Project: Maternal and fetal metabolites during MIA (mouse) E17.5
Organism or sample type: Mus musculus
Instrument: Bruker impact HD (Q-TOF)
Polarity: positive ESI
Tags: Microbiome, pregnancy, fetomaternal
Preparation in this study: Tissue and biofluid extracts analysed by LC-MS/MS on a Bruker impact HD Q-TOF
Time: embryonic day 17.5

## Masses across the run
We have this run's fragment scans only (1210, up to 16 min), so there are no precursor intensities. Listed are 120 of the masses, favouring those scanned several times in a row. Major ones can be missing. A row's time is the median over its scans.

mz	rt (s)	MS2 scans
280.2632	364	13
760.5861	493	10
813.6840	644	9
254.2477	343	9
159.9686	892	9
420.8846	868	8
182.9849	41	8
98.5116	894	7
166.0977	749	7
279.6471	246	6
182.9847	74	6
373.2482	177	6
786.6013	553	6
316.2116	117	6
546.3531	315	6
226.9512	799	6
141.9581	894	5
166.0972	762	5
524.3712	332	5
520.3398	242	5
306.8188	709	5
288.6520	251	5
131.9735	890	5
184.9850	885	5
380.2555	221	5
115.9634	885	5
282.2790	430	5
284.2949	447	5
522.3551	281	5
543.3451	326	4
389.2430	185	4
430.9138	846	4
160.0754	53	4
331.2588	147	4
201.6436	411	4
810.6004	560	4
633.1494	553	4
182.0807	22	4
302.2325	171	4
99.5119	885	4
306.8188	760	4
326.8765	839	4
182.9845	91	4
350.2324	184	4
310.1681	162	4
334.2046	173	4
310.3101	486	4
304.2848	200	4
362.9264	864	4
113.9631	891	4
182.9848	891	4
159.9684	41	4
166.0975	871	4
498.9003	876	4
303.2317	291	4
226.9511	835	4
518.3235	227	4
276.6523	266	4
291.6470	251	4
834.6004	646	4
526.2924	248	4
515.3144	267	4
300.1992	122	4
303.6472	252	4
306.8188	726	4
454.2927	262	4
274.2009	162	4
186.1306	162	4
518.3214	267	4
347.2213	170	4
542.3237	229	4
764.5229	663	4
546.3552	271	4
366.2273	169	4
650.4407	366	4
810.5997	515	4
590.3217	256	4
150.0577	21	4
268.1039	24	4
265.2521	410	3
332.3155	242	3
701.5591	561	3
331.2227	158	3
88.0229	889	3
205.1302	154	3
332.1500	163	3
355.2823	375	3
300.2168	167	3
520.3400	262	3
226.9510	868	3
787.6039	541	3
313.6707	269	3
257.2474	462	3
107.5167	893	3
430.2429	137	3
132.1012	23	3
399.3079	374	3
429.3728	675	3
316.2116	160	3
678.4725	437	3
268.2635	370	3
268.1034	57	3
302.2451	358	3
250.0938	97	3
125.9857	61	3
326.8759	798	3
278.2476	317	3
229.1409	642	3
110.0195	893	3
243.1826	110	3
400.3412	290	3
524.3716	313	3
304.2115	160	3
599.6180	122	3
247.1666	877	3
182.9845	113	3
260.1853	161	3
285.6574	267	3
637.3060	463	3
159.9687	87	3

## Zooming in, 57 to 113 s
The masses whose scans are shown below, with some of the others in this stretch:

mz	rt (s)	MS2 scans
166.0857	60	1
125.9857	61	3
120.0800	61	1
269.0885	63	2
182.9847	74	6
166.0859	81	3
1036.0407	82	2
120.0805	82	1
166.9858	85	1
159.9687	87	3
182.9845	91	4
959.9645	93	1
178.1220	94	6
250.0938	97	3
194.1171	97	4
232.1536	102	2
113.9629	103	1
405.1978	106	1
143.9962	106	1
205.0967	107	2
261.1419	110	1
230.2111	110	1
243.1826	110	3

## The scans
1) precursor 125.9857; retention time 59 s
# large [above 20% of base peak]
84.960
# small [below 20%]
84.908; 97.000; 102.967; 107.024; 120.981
Reads as calcium adduct ion (CaC3H4NO2+).

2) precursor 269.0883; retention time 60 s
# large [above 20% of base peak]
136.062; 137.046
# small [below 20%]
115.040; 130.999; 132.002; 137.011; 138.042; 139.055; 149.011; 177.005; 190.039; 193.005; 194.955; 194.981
Likely Inosine, O=c1nc[nH]c2c1ncn2C1OC(CO)C(O)C1O (C10H12N4O5, [M+H]+).
Structure candidates for C10H12N4O5 [M+H]+, most likely first: 87% Inosine, O=c1nc[nH]c2c1ncn2C1OC(CO)C(O)C1O; 13% something else
Peaks: 137.046 C5H5N4O+ (loss of C5H8O4)

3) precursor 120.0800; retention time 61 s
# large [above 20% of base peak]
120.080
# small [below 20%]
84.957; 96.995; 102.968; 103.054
Composition C8H10N+; not identified further. This scan alone may not settle the call.

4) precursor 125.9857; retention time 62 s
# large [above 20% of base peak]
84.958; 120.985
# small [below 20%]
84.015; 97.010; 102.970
Reads as calcium adduct ion (CaC3H4NO2+).

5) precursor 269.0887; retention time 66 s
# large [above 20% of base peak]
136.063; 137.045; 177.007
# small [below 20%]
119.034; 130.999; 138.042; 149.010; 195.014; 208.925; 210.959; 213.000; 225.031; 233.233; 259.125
Tentatively Inosine, O=c1nc[nH]c2c1ncn2C1OC(CO)C(O)C1O (C10H12N4O5, [M+H]+).
Structure candidates for C10H12N4O5 [M+H]+, most likely first: 65% Inosine, O=c1nc[nH]c2c1ncn2C1OC(CO)C(O)C1O; 15% Allopurinol riboside, OCC1OC(n2ncc3c(O)ncnc32)C(O)C1O; 20% something else

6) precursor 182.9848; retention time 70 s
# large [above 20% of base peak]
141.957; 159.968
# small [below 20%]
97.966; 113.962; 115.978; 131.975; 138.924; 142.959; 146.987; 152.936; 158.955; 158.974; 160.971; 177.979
Likely inorganic or metal-containing ion.

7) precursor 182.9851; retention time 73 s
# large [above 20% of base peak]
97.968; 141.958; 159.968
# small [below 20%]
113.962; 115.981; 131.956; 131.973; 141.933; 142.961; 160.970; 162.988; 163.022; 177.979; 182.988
Likely inorganic or metal-containing ion.

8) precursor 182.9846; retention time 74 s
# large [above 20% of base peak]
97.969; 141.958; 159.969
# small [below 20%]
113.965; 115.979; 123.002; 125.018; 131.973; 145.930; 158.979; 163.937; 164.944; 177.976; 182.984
Likely inorganic or metal-containing ion.

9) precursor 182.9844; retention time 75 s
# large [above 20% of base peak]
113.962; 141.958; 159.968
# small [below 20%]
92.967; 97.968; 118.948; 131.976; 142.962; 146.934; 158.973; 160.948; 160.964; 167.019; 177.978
Likely inorganic or metal-containing ion.

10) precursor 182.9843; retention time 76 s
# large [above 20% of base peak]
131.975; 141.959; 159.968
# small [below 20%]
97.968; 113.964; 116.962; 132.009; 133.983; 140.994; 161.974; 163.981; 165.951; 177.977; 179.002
Likely inorganic or metal-containing ion.

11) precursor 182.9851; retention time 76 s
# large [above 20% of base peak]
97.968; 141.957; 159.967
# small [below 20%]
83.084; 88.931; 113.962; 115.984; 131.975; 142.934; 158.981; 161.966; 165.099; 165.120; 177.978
Likely inorganic or metal-containing ion.

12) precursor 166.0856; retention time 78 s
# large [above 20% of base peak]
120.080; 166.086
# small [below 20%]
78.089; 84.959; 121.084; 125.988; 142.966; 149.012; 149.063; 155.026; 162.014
Best ion formula, uncertain: C9H12NO2+. This scan alone may not settle the call.
Structure candidates, most likely first: 24% Cinnamic acid, O=C(O)C=Cc1ccccc1 as [M+NH4]+; 6% Phenylalanine, NC(Cc1ccccc1)C(=O)O as [M+H]+; 70% something else
Peaks: 120.080 C8H10N+ (loss of CH2O2); 166.086 C9H12NO2+ (precursor)

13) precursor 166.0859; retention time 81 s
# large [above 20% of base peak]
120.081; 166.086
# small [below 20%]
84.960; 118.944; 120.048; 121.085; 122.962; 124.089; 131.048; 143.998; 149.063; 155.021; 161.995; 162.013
Best ion formula, uncertain: C9H12NO2+. This scan alone may not settle the call.
Structure candidates, most likely first: 24% Cinnamic acid, O=C(O)C=Cc1ccccc1 as [M+NH4]+; 6% Phenylalanine, NC(Cc1ccccc1)C(=O)O as [M+H]+; 70% something else
Peaks: 120.081 C8H10N+ (loss of CH2O2); 166.086 C9H12NO2+ (precursor)

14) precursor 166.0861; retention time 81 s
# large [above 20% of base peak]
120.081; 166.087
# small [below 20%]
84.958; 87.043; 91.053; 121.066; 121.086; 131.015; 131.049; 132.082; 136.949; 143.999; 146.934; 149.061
Best ion formula, uncertain: C9H12NO2+. This scan alone may not settle the call.
Structure candidates, most likely first: 24% Cinnamic acid, O=C(O)C=Cc1ccccc1 as [M+NH4]+; 6% Phenylalanine, NC(Cc1ccccc1)C(=O)O as [M+H]+; 70% something else
Peaks: 87.043 C4H7O2+ (loss of C5H5N); 120.081 C8H10N+ (loss of CH2O2); 131.049 C9H7O+ (loss of H2O + NH3); 149.061 C9H9O2+ (loss of NH3); 166.087 C9H12NO2+ (precursor)

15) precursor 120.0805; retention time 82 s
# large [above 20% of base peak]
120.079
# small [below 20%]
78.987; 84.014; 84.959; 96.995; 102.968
Best ion formula, uncertain: C8H10N+. Possibly formed in the source.

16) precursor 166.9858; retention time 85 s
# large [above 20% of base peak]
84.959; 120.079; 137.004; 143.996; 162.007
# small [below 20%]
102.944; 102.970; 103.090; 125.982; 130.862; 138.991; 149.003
Likely inorganic or metal-containing ion.

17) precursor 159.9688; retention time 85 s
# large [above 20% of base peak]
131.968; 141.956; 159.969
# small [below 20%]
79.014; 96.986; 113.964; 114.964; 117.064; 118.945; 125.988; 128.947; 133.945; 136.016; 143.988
Best ion formula, uncertain: C4H2NO4S+. This scan alone may not settle the call.

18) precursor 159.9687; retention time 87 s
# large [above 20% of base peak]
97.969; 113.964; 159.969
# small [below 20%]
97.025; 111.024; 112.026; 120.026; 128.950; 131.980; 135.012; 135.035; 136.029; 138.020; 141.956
Best ion formula, uncertain: C4H2NO4S+. This scan alone may not settle the call.

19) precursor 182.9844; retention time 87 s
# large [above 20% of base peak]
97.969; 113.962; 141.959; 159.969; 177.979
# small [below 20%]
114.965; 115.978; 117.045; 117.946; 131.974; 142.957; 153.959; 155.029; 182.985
Likely inorganic or metal-containing ion.

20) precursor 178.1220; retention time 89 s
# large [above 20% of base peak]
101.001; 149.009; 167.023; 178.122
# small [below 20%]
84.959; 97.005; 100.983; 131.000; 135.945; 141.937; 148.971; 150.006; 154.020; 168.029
Best ion formula, uncertain: C11H16NO+. This scan alone may not settle the call.

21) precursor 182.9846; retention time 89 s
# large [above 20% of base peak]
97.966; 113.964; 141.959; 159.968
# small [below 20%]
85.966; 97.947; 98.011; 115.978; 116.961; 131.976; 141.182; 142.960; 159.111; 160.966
Likely inorganic or metal-containing ion.

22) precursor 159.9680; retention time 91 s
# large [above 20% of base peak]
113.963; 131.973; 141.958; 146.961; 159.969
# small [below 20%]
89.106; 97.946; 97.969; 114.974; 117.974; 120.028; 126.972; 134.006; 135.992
Likely inorganic or metal-containing ion. This scan alone may not settle the call.

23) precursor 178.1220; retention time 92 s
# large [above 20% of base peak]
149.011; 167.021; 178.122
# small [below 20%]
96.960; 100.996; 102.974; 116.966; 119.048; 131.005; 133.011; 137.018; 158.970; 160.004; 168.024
Best ion formula, uncertain: C11H16NO+. This scan alone may not settle the call.

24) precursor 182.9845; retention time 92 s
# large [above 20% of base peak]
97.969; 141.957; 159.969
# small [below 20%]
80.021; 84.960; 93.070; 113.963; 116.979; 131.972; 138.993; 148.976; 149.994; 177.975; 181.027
Likely inorganic or metal-containing ion.

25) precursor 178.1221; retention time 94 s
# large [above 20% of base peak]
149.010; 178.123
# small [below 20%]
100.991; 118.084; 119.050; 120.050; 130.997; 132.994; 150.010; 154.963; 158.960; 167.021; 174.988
Composition C11H16NO+; not identified further. This scan alone may not settle the call.

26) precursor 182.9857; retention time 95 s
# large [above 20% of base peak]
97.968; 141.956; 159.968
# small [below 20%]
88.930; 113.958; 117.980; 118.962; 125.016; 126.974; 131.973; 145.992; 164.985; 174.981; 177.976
Likely inorganic or metal-containing ion.

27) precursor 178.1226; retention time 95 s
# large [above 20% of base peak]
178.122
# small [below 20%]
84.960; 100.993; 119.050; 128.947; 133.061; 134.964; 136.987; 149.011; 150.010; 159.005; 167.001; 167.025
Best ion formula, uncertain: C11H16NO+.

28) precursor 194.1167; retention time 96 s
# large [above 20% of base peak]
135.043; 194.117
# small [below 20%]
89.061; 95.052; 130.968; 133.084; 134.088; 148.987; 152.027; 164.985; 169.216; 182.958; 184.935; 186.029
Best ion formula, uncertain: C11H16NO2+.
Peaks: 135.043 C8H7O2+ (loss of C3H9N); 194.117 C11H16NO2+ (precursor)

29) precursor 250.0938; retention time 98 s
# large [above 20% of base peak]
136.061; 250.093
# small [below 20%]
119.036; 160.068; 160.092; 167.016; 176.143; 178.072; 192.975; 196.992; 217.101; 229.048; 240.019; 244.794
C10H12N5O3+; most likely C10H11N5O3 as [M+H]+. No structure assigned. This scan alone may not settle the call.
Structure candidates for C10H11N5O3 [M+H]+, most likely first: 9% Nc1ncnc2c1ncn2C1OC(CO)C=C1O; 5% Nc1ncnc2c1ncn2C1C=C(O)C(CO)O1 (in silico); 3% Nc1ncnc2c1ncn2C1OC(CO)C2OC21; 83% something else
Peaks: 136.061 C5H6N5+ (loss of C5H6O3); 178.072 C7H8N5O+ (loss of C3H4O2); 250.093 C10H12N5O3+ (precursor)

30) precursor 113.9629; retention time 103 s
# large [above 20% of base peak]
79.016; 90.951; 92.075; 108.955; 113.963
Reads as iron adduct ion (FeC2H4NO+). This scan alone may not settle the call.

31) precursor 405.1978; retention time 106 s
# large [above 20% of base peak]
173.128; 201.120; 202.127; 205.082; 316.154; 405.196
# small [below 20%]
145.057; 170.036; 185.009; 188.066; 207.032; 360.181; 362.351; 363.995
Best ion formula, uncertain: C16H29N4O8+.
Peaks: 173.128 C8H17N2O2+; 185.009 C7H5O6+; 188.066 C6H10N3O4+; 205.082 C7H13N2O5+; 405.196 C16H29N4O8+ (precursor)

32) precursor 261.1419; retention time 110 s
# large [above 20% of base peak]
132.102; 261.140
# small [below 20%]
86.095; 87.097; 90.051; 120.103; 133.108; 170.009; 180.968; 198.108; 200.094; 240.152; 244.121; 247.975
Low-mass fragments fit 120.103 C5H14NO2+.

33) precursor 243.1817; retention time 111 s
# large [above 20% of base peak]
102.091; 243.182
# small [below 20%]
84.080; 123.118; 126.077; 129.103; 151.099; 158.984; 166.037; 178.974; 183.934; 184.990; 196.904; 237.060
Tentative formulas, best first: C11H23N4O2+, score 0.25. Low-mass fragments fit 129.103 C6H13N2O+, 84.080 C5H10N+.

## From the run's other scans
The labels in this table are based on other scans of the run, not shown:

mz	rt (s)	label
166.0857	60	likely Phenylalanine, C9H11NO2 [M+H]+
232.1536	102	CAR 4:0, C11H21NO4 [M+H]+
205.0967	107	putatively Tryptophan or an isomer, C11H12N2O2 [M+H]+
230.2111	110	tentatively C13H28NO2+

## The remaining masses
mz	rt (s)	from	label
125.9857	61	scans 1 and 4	probably a calcium adduct ion
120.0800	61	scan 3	probably C8H10N+
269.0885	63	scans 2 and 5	likely Inosine, C10H12N4O5 [M+H]+
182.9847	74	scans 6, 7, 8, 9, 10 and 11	probably an inorganic or metal-containing ion
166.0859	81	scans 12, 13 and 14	tentatively C9H12NO2+
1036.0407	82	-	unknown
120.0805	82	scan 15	tentatively C8H10N+
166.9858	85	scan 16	probably an inorganic or metal-containing ion
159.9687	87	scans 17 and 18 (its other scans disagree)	tentatively C4H2NO4S+
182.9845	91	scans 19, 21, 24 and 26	probably an inorganic or metal-containing ion
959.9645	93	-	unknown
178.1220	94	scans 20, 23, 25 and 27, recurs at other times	tentatively C11H16NO+ (perhaps background, or a peak's tail)
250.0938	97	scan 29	probably C10H11N5O3 [M+H]+
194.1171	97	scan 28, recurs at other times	tentatively C11H16NO2+ (perhaps background, or a peak's tail)
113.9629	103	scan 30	probably an iron adduct ion
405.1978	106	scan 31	tentatively C16H29N4O8+
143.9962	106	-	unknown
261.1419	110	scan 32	unknown
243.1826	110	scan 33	unknown